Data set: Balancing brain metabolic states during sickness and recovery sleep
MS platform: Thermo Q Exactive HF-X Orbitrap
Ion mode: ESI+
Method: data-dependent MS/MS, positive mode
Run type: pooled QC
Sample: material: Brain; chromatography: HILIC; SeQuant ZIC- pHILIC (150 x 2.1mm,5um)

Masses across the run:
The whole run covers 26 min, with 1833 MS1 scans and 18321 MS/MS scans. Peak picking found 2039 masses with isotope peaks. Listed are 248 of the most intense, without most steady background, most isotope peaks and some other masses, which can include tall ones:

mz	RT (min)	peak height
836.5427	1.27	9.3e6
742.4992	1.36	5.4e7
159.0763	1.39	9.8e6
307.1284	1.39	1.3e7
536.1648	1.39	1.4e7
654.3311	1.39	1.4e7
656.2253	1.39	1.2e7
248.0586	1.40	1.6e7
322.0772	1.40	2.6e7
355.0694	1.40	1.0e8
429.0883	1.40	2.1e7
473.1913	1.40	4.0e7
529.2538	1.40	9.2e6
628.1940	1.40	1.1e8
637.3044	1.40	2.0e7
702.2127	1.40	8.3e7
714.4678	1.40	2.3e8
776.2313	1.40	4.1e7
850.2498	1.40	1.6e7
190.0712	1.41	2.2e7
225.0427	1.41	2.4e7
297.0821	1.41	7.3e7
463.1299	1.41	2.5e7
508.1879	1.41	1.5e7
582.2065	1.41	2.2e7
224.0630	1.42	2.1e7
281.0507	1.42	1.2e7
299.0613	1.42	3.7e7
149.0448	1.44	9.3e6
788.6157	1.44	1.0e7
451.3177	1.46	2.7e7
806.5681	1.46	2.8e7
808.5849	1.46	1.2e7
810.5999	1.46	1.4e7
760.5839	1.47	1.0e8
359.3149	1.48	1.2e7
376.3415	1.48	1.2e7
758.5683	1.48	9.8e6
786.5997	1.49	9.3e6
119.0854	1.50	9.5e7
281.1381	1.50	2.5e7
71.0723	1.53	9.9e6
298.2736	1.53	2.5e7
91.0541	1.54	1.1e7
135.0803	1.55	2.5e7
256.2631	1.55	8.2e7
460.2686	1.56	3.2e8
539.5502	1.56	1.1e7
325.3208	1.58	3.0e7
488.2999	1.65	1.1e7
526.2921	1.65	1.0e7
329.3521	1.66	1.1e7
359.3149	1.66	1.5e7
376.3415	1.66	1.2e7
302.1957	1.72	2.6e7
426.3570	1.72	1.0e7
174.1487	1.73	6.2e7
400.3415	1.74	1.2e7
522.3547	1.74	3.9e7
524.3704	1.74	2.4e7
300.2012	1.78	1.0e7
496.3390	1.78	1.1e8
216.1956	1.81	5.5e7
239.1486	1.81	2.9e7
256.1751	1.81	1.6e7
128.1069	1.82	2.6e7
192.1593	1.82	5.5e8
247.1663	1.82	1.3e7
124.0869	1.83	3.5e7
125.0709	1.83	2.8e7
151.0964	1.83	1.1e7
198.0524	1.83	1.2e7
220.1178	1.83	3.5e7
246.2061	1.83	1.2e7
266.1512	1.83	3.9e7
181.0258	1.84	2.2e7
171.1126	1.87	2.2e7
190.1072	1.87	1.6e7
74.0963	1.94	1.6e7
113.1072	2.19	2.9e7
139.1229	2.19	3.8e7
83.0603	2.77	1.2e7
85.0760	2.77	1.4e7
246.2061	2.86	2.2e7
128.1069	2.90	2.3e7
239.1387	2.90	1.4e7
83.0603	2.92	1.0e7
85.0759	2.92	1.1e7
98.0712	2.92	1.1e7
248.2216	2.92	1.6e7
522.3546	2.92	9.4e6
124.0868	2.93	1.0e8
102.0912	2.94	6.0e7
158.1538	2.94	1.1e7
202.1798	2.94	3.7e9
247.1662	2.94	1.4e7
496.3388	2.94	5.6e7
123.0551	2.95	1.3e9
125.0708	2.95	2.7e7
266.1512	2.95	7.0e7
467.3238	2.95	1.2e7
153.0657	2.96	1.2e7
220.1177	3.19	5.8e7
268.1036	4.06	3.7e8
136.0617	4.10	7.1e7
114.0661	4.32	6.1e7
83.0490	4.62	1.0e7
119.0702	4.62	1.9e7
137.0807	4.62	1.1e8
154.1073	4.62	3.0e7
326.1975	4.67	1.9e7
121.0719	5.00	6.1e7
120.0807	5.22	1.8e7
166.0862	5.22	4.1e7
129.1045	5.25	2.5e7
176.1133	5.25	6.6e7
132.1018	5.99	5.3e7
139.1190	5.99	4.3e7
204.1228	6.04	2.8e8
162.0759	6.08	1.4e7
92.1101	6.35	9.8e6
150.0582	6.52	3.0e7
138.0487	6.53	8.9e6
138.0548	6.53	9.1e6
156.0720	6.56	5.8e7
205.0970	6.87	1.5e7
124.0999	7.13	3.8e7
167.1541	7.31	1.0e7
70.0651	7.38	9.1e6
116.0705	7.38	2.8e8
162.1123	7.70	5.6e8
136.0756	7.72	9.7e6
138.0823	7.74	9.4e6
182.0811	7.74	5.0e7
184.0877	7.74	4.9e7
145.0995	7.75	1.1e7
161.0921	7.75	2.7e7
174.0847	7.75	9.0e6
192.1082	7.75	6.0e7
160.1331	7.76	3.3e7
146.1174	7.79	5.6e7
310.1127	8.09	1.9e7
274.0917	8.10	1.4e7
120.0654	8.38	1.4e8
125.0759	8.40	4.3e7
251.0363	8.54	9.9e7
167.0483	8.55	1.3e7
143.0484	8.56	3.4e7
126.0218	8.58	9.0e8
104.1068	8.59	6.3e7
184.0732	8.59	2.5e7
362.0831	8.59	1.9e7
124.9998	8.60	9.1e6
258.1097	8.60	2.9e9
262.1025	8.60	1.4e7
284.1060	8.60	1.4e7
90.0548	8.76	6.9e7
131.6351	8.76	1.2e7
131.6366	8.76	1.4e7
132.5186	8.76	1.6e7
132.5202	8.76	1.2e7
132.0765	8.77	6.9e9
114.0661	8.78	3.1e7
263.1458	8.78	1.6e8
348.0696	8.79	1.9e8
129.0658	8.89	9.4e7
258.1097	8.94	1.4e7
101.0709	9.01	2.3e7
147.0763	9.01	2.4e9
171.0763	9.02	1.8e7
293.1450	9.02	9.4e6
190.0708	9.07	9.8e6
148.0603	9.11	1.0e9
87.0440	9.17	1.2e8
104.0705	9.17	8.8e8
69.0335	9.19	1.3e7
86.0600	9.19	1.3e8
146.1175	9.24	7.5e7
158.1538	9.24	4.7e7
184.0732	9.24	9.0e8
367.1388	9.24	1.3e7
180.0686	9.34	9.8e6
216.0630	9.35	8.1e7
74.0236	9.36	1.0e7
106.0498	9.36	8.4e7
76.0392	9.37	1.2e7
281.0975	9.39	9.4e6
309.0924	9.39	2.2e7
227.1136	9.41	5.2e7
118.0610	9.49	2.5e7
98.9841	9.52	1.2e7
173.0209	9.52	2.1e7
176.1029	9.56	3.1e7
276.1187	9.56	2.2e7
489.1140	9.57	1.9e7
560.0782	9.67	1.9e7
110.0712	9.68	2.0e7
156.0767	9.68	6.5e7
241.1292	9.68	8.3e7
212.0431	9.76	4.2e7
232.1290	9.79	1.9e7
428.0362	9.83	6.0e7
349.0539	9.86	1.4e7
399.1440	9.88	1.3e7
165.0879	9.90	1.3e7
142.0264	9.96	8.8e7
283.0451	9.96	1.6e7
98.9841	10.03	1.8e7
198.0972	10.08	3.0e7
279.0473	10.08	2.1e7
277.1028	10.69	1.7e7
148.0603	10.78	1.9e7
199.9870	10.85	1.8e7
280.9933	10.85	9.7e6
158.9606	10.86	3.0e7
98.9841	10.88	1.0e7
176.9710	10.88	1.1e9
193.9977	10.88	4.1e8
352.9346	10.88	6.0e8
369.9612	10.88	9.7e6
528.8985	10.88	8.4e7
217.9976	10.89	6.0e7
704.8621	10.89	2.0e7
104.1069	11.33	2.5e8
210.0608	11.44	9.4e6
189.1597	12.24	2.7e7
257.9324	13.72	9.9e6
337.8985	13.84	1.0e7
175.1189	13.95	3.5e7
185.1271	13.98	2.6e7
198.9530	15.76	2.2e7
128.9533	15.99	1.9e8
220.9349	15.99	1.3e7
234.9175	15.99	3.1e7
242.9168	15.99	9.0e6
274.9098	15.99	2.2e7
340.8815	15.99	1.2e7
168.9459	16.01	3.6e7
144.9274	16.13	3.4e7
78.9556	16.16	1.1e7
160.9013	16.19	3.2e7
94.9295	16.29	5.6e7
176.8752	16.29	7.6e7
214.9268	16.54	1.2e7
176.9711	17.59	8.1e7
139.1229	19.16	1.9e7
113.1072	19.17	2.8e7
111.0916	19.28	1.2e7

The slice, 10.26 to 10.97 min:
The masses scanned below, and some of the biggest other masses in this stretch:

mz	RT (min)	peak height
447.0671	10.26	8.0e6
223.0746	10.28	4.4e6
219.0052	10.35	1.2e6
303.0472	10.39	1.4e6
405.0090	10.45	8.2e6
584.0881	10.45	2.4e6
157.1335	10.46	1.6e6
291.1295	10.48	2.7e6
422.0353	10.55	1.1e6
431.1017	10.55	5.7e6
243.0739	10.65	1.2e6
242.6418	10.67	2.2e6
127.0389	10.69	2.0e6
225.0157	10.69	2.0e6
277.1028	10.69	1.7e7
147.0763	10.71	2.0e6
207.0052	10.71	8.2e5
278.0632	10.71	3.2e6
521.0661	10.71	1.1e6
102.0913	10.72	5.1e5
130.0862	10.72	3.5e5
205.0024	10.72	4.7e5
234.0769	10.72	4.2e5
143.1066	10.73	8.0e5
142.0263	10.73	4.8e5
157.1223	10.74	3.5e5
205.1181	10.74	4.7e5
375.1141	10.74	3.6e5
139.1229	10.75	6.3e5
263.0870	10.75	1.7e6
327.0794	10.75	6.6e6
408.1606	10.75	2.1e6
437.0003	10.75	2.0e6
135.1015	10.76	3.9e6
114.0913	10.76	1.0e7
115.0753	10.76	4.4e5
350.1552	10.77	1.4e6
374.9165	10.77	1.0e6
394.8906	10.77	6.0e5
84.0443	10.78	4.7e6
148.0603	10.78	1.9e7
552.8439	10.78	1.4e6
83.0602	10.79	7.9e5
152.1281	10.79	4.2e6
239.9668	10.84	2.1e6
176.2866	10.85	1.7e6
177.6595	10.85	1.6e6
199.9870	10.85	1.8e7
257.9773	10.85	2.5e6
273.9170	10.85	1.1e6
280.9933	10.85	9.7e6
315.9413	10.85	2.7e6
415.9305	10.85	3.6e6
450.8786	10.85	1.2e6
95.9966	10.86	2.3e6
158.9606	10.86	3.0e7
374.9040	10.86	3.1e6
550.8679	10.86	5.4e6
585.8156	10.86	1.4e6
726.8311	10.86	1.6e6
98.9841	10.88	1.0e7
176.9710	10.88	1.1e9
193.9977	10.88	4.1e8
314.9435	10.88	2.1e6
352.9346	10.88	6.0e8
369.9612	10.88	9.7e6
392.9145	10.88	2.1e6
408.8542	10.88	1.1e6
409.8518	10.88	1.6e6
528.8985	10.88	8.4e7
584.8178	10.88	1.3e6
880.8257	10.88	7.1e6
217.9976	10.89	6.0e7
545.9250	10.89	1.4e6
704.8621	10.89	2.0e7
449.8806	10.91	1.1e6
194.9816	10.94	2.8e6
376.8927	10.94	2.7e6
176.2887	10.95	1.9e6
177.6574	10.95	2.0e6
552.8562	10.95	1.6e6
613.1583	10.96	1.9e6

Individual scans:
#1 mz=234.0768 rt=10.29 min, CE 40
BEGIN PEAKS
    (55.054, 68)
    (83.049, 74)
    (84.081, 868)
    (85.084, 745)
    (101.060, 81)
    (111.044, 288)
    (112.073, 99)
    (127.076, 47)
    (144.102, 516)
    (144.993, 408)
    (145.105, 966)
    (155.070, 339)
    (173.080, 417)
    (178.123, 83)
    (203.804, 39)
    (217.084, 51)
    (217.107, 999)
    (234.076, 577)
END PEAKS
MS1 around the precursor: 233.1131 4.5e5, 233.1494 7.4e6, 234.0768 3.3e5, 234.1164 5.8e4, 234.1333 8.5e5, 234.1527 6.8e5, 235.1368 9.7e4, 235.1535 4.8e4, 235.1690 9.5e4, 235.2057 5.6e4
The ion is C7H17NNaO4S+. Another ion of the same compound would help confirm this. The spectrum may be mixed.

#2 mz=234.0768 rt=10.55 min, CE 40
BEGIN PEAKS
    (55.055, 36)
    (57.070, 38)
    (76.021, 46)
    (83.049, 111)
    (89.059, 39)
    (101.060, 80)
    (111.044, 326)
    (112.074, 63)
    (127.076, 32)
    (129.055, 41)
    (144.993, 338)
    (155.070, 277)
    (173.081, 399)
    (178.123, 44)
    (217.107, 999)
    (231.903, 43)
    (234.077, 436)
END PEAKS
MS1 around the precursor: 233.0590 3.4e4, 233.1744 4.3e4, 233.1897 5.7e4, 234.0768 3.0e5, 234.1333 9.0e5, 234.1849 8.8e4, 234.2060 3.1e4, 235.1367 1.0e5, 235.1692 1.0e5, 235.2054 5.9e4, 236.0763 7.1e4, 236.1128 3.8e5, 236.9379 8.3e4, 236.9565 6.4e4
Tentative composition C7H17NNaO4S+. The spectrum may be mixed.

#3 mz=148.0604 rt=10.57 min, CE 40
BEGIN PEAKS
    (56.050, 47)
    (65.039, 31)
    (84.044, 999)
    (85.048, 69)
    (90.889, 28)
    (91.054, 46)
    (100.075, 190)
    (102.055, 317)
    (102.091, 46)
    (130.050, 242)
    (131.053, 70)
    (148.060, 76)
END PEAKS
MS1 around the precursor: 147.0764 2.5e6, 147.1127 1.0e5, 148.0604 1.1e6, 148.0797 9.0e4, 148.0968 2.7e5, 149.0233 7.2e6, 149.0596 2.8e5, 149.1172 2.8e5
[M+H]+ of glutamic acid (C5H9NO4); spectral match. NC(CCC(=O)O)C(=O)O. Class: Carboxylic acids and derivatives.
Peak assignments:
  56.050 C3H6N+
  84.044 C4H6NO+
  102.055 C4H8NO2+
  130.050 C5H8NO3+
  148.060 precursor

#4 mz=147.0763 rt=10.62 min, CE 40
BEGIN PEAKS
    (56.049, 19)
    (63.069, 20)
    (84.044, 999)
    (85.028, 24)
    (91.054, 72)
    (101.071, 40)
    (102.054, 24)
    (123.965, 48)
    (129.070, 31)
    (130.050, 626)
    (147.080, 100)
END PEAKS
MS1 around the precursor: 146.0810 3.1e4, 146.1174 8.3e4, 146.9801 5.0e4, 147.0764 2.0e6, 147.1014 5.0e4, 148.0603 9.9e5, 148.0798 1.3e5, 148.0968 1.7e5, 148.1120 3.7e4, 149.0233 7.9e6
Neutral formula C5H10N2O3 ([M+H]+); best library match Glutamine, SMILES N=C(O)CCC(N)C(=O)O. No standard was run, so an isomer is possible. Compound class: Organic acids and derivatives > Carboxylic acids and derivatives.
Peak assignments:
  56.049 C3H6N+
  84.044 C4H6NO+
  85.028 C4H5O2+
  101.071 C4H9N2O+
  102.054 C4H8NO2+
  130.050 C5H8NO3+

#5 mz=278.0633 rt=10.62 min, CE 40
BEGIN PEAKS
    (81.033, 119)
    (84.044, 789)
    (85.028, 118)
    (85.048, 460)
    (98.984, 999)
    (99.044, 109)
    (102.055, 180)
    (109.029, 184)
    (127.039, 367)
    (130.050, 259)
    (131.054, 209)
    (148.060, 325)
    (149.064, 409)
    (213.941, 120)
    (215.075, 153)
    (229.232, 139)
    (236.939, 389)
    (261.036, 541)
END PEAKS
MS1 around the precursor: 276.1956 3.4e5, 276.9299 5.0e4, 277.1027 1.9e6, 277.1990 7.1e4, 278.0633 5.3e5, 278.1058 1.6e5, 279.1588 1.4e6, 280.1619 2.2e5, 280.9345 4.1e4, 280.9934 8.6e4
The ion is C6H17NO9P+.
Peak assignments:
  81.033 C5H5O+
  85.028 C4H5O2+
  98.984 H4O4P+
  99.044 C5H7O2+
  109.029 C6H5O2+
  127.039 C6H7O3+
  261.036 C6H14O9P+

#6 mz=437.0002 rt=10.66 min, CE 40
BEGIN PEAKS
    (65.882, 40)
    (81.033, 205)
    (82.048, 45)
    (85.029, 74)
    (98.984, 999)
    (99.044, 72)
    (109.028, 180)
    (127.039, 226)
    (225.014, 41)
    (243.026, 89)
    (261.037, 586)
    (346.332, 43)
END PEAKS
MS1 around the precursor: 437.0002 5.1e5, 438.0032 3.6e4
Fragments with one fitting formula: 127.039 C6H7O3+, 109.028 C6H5O2+, 99.044 C5H7O2+, 85.029 C4H5O2+, 81.033 C5H5O+.

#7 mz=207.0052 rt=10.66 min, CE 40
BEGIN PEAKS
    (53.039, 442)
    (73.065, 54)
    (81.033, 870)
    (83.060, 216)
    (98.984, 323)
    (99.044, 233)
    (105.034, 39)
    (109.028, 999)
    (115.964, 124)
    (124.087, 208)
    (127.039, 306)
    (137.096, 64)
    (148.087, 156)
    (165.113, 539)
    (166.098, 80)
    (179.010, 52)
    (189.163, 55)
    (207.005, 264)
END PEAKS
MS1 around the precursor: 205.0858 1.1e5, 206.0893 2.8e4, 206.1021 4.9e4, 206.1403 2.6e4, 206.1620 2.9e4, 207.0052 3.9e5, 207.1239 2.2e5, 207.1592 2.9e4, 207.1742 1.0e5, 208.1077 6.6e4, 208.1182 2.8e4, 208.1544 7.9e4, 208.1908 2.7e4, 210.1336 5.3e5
The ion is C6H8O6P+.
Peak assignments:
  53.039 C4H5+
  81.033 C5H5O+
  98.984 H4O4P+
  99.044 C5H7O2+
  109.028 C6H5O2+
  127.039 C6H7O3+
  179.010 C5H8O5P+
  207.005 precursor

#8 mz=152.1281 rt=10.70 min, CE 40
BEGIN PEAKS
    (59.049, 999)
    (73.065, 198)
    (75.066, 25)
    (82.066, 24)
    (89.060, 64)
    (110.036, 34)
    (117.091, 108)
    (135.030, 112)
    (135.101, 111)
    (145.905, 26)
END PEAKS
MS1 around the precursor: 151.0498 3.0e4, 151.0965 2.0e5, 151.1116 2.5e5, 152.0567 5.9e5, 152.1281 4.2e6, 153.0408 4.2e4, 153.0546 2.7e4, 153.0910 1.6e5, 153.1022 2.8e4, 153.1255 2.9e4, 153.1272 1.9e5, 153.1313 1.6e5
C6H18NO3+; most likely C6H14O3 as [M+NH4]+. No structure assigned. Class: Organooxygen compounds.
Peak assignments:
  59.049 C3H7O+
  73.065 C4H9O+
  89.060 C4H9O2+
  117.091 C6H13O2+
  135.101 C6H15O3+

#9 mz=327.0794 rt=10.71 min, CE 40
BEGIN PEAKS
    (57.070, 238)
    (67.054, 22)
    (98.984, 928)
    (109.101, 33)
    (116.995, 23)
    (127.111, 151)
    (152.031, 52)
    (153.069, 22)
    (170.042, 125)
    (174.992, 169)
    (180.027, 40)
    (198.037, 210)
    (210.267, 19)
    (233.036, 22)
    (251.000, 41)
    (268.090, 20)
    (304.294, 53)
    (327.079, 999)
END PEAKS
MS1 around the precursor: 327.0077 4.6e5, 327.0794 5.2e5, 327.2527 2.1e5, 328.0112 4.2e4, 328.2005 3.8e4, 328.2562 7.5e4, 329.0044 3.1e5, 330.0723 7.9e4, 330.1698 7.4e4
C11H16N2NaO8+; most likely C11H16N2O8 as [M+Na]+. No structure assigned. This scan alone may not settle the call. The spectrum may be mixed.
Peak assignments:
  57.070 C4H9+
  127.111 C8H15O+
  152.031 C5H7NNaO3+
  170.042 C5H9NNaO4+
  180.027 C6H7NNaO4+
  198.037 C6H9NNaO5+
  327.079 precursor
Ranked candidates for C11H16N2O8 [M+Na]+:
  spaglumic acid, CC(=O)NC(CC(=O)O)C(=O)NC(CCC(=O)O)C(=O)O 0.09
  CC(=O)NC(CC(=O)NC(CCC(=O)O)C(=O)O)C(=O)O 0.06
  O=CNC(CCC(=O)O)C(=O)NC(CCC(=O)O)C(=O)O (in silico) 0.04
  none of these 0.81

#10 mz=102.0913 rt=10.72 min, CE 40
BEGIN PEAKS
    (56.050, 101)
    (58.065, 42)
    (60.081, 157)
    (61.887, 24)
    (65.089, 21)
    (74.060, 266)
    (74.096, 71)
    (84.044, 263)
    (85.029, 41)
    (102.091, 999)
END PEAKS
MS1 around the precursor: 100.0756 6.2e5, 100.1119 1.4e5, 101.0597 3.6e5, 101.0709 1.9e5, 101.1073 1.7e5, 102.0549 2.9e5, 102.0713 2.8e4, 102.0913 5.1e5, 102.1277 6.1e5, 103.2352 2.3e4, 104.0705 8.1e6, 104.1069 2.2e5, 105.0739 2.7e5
The ion is C5H12NO+. Class: Carboxylic acids and derivatives.
Peak assignments:
  56.050 C3H6N+
  58.065 C3H8N+
  60.081 C3H10N+
  74.060 C3H8NO+
  74.096 C4H12N+
  102.091 precursor

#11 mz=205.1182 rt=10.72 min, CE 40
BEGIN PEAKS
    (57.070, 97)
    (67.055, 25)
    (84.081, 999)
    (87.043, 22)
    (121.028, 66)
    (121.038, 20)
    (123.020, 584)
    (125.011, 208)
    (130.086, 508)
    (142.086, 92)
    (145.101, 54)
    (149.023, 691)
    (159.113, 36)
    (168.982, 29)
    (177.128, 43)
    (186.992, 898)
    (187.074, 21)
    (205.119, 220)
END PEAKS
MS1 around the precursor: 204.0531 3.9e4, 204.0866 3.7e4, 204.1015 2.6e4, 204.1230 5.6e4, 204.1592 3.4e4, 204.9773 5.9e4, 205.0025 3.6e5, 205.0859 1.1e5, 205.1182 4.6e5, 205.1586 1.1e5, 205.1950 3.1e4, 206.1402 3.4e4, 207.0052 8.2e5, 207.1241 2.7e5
Tentatively CML - carboxymethyl lysine, NC(CCCCNCC(=O)O)C(=O)O (C8H16N2O4, [M+H]+). The spectrum may be mixed.

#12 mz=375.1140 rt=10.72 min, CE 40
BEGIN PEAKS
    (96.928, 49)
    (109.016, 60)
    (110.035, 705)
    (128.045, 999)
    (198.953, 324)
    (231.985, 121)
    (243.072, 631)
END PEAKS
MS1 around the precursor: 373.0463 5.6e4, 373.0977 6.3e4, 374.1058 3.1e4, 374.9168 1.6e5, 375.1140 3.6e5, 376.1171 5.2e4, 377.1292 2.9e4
Likely Nc1c(C(=O)NC(CC(=O)O)C(=O)O)ncn1C1OC(CO)C(O)C1O (C13H18N4O9, [M+H]+). Class: Purine nucleosides.
Peak assignments:
  110.035 C4H4N3O+
  128.045 C4H6N3O2+
  231.985 C7H4O9+•
  243.072 C8H11N4O5+ from *n1cnc(C(=O)NC(CC(=O)O)C(=O)O)c1N
Ranked candidates for C13H18N4O9 [M+H]+:
  Nc1c(C(=O)NC(CC(=O)O)C(=O)O)ncn1C1OC(CO)C(O)C1O 0.72
  none of these 0.28

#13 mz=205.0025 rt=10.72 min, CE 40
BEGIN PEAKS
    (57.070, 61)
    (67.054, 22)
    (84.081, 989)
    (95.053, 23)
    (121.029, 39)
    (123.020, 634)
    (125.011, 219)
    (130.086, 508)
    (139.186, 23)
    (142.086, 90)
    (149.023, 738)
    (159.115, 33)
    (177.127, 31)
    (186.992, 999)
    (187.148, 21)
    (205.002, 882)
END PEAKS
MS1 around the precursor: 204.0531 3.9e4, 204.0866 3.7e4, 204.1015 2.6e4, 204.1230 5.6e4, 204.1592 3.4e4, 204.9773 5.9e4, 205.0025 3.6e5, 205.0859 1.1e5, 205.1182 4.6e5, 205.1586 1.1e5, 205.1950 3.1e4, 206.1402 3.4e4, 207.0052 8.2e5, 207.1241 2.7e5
Neutral losses: H2O to 186.992. The spectrum may be mixed.

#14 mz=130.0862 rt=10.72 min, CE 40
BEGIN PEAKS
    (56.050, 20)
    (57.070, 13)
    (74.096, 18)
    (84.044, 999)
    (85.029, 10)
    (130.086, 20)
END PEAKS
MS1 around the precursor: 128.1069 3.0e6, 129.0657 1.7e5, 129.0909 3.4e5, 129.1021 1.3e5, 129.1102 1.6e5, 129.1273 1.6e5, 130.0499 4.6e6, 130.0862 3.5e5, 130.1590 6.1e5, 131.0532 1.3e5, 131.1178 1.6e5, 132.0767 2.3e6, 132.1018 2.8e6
The ion is C6H12NO2+. Class: Carboxylic acids and derivatives. May be an in-source fragment.
Peak assignments:
  84.044 C4H6NO+
  130.086 precursor

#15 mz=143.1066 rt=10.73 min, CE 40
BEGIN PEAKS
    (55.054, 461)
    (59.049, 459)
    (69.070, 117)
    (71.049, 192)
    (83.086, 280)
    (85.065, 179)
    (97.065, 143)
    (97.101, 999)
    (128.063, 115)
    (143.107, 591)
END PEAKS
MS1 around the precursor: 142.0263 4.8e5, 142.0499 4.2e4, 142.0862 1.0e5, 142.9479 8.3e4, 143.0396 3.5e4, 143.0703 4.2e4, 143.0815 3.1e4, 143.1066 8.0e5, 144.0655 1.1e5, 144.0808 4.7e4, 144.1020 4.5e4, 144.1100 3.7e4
C8H15O2+; most likely C8H14O2 as [M+H]+. No structure assigned.
Peak assignments:
  55.054 C4H7+
  59.049 C3H7O+
  69.070 C5H9+
  71.049 C4H7O+
  83.086 C6H11+
  85.065 C5H9O+
  97.065 C6H9O+
  97.101 C7H13+
  143.107 precursor

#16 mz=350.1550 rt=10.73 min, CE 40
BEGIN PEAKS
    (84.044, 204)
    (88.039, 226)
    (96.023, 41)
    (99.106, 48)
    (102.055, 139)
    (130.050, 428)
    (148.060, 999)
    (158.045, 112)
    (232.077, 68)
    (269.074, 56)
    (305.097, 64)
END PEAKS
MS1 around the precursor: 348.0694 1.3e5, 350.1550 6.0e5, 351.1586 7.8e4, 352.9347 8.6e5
C13H24N3O8+; most likely C13H20N2O8 as [M+NH4]+. No structure assigned.
Peak assignments:
  84.044 C4H6NO+
  88.039 C3H6NO2+
  102.055 C4H8NO2+
  130.050 C5H8NO3+
  148.060 C5H10NO4+
  158.045 C6H8NO4+
  232.077 C4H14N3O8+
  305.097 C11H17N2O8+

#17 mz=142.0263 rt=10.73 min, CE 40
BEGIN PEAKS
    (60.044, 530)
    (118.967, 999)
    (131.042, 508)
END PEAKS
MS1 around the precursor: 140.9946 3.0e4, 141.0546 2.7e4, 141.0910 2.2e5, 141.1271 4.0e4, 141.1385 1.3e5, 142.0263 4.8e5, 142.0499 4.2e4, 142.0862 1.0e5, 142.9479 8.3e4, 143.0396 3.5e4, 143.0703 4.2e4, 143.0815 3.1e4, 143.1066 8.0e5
Tentative composition C2H9NO4P+.

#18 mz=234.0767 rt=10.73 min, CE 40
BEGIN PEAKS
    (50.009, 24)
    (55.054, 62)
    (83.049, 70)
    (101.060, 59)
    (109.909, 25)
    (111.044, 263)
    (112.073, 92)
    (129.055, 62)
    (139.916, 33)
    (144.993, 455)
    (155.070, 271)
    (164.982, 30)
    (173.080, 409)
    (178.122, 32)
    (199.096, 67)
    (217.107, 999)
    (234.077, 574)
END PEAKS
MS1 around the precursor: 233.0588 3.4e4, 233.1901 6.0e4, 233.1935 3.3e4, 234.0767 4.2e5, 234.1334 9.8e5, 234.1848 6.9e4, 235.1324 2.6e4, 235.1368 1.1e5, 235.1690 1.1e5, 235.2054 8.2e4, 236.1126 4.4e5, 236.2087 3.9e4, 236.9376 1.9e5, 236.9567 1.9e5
Tentative composition C7H17NNaO4S+. The spectrum may be mixed.

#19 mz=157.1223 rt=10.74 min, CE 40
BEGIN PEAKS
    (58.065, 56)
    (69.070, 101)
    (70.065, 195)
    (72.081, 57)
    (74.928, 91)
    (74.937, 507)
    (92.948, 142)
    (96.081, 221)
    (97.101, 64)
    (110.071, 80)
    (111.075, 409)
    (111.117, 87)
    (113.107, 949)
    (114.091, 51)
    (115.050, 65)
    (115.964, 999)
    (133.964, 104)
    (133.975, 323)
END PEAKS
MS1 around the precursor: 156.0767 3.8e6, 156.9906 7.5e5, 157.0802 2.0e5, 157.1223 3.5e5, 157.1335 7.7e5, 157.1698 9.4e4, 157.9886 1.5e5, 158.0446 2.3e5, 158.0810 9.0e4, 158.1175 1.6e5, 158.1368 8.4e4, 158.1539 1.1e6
Fragments with one fitting formula: 114.091 C6H12NO+, 113.107 C6H13N2+, 111.117 C8H15+, 97.101 C7H13+, 96.081 C6H10N+, 69.070 C5H9+. The spectrum may be mixed.

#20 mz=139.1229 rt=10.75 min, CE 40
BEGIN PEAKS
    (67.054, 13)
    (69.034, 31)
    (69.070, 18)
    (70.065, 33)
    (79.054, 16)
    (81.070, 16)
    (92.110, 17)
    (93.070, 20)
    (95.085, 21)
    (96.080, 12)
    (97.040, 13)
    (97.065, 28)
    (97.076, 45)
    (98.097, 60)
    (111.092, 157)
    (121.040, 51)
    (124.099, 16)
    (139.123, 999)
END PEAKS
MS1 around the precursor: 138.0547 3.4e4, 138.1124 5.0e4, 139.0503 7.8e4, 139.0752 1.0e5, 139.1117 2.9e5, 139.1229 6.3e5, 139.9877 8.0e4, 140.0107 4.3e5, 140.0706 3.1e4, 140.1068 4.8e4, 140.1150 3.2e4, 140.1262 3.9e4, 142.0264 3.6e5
The ion is C8H15N2+.
Peak assignments:
  67.054 C5H7+
  69.070 C5H9+
  70.065 C4H8N+
  79.054 C6H7+
  81.070 C6H9+
  93.070 C7H9+
  95.085 C7H11+
  96.080 C6H10N+
  97.076 C5H9N2+
  98.097 C6H12N+
  111.092 C6H11N2+
  139.123 precursor

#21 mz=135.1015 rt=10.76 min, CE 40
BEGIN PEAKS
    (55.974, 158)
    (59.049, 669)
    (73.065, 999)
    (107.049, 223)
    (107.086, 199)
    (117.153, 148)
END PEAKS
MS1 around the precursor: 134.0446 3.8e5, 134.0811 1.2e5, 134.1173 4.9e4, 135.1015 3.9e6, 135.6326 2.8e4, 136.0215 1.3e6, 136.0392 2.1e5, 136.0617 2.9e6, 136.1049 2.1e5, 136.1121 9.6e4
C6H15O3+; most likely C6H14O3 as [M+H]+. No structure assigned. Class: Organooxygen compounds.
Peak assignments:
  59.049 C3H7O+
  73.065 C4H9O+

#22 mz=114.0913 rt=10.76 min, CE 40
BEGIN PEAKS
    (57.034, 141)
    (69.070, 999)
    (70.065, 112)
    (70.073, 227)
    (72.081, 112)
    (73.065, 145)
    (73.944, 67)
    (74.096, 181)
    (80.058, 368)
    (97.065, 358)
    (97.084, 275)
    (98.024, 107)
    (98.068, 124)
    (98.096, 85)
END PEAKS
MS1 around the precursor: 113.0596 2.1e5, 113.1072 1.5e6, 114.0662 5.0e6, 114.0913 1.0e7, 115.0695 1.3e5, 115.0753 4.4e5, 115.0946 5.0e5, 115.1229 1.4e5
C6H12NO+; most likely C6H11NO as [M+H]+. No structure assigned.
Peak assignments:
  57.034 C3H5O+
  69.070 C5H9+
  70.065 C4H8N+
  72.081 C4H10N+
  73.065 C4H9O+
  97.065 C6H9O+

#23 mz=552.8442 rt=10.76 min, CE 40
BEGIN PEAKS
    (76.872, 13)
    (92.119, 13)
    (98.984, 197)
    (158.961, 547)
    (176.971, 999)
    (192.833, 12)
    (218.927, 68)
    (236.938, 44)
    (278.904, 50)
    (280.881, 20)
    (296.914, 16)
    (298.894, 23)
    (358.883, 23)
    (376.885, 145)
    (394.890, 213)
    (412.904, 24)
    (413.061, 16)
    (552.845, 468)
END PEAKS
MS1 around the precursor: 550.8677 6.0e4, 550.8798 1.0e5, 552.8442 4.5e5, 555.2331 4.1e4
Likely inorganic or metal-containing ion.

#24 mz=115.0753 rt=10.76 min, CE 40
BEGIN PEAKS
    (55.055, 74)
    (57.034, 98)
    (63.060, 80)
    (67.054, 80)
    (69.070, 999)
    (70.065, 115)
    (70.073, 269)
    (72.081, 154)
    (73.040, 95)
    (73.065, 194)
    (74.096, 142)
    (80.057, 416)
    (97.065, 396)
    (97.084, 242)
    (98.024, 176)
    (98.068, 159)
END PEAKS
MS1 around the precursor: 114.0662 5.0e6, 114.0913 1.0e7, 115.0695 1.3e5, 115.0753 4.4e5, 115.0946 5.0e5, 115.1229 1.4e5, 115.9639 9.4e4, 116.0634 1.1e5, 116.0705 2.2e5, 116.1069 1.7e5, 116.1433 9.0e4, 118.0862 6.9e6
Neutral losses: H2O to 97.065, CH2O2 to 69.070. Fragments with one fitting formula: 97.065 C6H9O+, 73.065 C4H9O+, 73.040 C2H5N2O+, 70.065 C4H8N+, 69.070 C5H9+, 67.054 C5H7+, 57.034 C3H5O+, 55.055 C4H7+. The spectrum may be mixed.

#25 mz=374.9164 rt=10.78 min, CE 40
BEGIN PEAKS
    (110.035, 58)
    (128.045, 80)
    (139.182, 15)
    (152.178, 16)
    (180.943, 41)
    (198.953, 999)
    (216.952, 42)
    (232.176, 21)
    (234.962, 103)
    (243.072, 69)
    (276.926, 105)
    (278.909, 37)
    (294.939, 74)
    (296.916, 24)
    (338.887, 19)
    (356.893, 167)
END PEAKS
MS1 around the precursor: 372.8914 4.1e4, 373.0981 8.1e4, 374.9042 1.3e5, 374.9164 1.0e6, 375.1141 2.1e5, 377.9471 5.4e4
Likely inorganic or metal-containing ion.

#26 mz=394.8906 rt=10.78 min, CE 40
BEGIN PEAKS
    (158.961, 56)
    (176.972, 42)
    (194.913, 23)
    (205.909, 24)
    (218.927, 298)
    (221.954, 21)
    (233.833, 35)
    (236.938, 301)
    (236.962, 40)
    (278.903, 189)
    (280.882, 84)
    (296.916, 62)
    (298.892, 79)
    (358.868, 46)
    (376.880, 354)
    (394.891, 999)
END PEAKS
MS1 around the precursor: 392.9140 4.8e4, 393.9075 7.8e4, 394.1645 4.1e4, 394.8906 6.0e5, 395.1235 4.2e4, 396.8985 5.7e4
Likely inorganic or metal-containing ion.

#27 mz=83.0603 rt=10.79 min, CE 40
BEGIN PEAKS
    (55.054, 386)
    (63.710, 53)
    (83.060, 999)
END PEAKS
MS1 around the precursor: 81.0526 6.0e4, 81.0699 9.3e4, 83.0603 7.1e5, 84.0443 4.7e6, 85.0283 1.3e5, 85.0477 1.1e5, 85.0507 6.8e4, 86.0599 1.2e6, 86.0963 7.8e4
The ion is C4H7N2+. May be an in-source fragment.

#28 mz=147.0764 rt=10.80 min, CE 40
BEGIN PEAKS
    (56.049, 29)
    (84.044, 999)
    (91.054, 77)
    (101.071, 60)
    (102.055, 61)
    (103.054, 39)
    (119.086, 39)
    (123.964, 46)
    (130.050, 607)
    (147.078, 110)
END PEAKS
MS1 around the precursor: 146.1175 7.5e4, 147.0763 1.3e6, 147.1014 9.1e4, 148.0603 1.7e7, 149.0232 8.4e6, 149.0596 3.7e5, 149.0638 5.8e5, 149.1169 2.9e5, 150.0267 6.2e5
Putatively Glutamine (C5H10N2O3, [M+H]+): N=C(O)CCC(N)C(=O)O Isomers are not excluded. (Carboxylic acids and derivatives).
Peak assignments:
  56.049 C3H6N+
  84.044 C4H6NO+
  101.071 C4H9N2O+
  102.055 C4H8NO2+
  130.050 C5H8NO3+

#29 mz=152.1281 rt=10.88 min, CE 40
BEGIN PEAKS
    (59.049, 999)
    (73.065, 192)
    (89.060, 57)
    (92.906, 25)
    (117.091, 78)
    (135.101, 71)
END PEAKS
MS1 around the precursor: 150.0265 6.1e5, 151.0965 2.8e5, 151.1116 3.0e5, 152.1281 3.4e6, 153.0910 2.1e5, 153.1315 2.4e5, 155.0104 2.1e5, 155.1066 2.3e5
C6H18NO3+; most likely C6H14O3 as [M+NH4]+. No structure assigned. Class: Organooxygen compounds.
Peak assignments:
  59.049 C3H7O+
  73.065 C4H9O+
  89.060 C4H9O2+
  117.091 C6H13O2+
  135.101 C6H15O3+

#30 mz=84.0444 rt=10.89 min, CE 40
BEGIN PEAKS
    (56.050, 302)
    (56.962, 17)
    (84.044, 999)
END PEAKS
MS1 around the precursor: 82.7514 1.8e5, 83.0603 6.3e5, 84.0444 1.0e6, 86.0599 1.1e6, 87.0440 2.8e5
This mass peaks at the same time as that of scan 3, which has this ion among its fragments, so it may be a piece broken off in the ion source. Going by this scan only: The ion is C4H6NO+. May be an in-source fragment.
Peak assignments:
  56.050 C3H6N+
  84.044 precursor

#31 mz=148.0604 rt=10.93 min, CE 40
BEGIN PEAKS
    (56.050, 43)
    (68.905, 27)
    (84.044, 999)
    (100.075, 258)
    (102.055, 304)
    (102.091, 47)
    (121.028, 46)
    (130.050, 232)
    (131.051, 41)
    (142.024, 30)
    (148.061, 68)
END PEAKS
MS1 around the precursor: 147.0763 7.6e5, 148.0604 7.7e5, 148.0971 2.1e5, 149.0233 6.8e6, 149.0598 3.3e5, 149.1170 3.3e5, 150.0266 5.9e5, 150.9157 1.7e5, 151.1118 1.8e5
Putatively glutamic acid (C5H9NO4, [M+H]+): NC(CCC(=O)O)C(=O)O Isomers are not excluded. Belongs to Carboxylic acids and derivatives.
Peak assignments:
  56.050 C3H6N+
  84.044 C4H6NO+
  102.055 C4H8NO2+
  130.050 C5H8NO3+
  148.061 precursor

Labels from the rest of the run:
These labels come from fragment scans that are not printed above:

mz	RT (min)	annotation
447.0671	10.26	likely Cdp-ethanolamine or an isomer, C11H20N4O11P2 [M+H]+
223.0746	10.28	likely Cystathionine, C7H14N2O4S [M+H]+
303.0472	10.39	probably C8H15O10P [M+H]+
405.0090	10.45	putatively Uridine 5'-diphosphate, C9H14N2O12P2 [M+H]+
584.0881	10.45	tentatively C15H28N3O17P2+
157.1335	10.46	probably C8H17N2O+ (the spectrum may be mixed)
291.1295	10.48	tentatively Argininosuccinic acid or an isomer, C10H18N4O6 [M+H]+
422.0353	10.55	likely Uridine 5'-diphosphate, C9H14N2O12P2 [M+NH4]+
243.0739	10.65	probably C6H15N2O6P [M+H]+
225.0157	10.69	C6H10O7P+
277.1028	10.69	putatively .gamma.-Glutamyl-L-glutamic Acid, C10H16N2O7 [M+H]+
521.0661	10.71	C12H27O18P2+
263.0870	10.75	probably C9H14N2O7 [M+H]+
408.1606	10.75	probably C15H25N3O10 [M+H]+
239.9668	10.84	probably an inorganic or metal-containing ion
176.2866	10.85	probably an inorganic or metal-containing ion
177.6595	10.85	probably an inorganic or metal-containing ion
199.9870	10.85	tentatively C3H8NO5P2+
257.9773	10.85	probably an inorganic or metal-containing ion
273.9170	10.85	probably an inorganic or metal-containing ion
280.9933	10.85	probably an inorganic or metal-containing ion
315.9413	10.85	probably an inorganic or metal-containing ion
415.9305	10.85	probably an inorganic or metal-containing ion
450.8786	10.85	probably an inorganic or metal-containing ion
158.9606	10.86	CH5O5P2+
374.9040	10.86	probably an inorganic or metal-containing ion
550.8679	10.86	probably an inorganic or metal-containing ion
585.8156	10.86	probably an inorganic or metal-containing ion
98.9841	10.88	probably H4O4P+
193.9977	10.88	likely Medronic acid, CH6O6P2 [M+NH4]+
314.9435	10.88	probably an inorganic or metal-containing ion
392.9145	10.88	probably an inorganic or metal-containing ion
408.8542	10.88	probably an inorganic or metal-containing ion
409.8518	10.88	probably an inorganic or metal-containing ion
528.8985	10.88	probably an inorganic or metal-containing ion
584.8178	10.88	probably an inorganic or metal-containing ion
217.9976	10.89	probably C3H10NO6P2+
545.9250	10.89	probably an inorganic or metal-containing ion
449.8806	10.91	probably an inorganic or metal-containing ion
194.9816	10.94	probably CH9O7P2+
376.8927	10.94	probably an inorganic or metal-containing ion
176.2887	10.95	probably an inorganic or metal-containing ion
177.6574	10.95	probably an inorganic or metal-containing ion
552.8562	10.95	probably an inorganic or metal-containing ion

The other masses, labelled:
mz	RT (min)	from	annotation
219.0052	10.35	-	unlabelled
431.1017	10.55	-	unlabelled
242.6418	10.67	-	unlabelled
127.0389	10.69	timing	probably an in-source fragment of the molecule that gives 278.0632 (C6H17NO9P+)
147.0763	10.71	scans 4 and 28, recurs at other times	putatively Glutamine, C5H10N2O3 [M+H]+ (perhaps background, or a peak's tail)
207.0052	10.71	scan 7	C6H8O6P+
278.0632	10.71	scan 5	C6H17NO9P+
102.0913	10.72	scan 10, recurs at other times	C5H12NO+ (perhaps background, or a peak's tail)
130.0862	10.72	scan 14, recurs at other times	C6H12NO2+ (perhaps background, or a peak's tail)
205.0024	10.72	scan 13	unlabelled
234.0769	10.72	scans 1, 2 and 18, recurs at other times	probably C7H17NNaO4S+ (the spectrum may be mixed) (perhaps background, or a peak's tail)
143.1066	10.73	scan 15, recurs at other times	probably C8H14O2 [M+H]+ (perhaps background, or a peak's tail)
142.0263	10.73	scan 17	tentatively C2H9NO4P+
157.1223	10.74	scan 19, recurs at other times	unlabelled (perhaps background, or a peak's tail)
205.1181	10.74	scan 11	tentatively CML - carboxymethyl lysine, C8H16N2O4 [M+H]+ (the spectrum may be mixed)
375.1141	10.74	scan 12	likely Nc1c(C(=O)NC(CC(=O)O)C(=O)O)ncn1C1OC(CO)C(O)C1O, C13H18N4O9 [M+H]+
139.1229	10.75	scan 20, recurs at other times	C8H15N2+ (perhaps background, or a peak's tail)
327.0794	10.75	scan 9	probably C11H16N2O8 [M+Na]+ (the spectrum may be mixed)
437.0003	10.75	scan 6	unlabelled
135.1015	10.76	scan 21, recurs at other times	probably C6H14O3 [M+H]+ (perhaps background, or a peak's tail)
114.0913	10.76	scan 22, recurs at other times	probably C6H11NO [M+H]+ (perhaps background, or a peak's tail)
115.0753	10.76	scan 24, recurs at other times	unlabelled (perhaps background, or a peak's tail)
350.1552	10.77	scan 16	probably C13H20N2O8 [M+NH4]+
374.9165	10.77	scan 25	probably an inorganic or metal-containing ion
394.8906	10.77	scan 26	probably an inorganic or metal-containing ion
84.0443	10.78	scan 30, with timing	C4H6NO+, probably an in-source fragment of the molecule that gives 148.0603 (putatively glutamic acid)
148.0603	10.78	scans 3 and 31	putatively glutamic acid, C5H9NO4 [M+H]+
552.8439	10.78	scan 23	probably an inorganic or metal-containing ion
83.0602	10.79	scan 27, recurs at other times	probably C4H7N2+ (perhaps background, or a peak's tail)
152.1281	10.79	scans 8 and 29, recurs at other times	probably C6H14O3 [M+NH4]+ (perhaps background, or a peak's tail)
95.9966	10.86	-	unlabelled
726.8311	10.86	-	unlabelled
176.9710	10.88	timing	probably [M+H]+ of the molecule that gives 193.9977 (likely Medronic acid)
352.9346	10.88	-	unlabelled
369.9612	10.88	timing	probably [2M+NH4]+ of the molecule that gives 193.9977 (likely Medronic acid)
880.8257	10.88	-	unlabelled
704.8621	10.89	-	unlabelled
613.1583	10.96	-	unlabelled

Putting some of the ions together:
- At 10.78 min, 2 masses probably come from one molecule, putatively glutamic acid (C5H9NO4): 148.0603 [M+H]+ and 84.0443 fragment.
- At 10.88 min, 3 masses probably come from one molecule, likely Medronic acid (CH6O6P2): 193.9977 [M+NH4]+, 176.9710 [M+H]+ and 369.9612 [2M+NH4]+.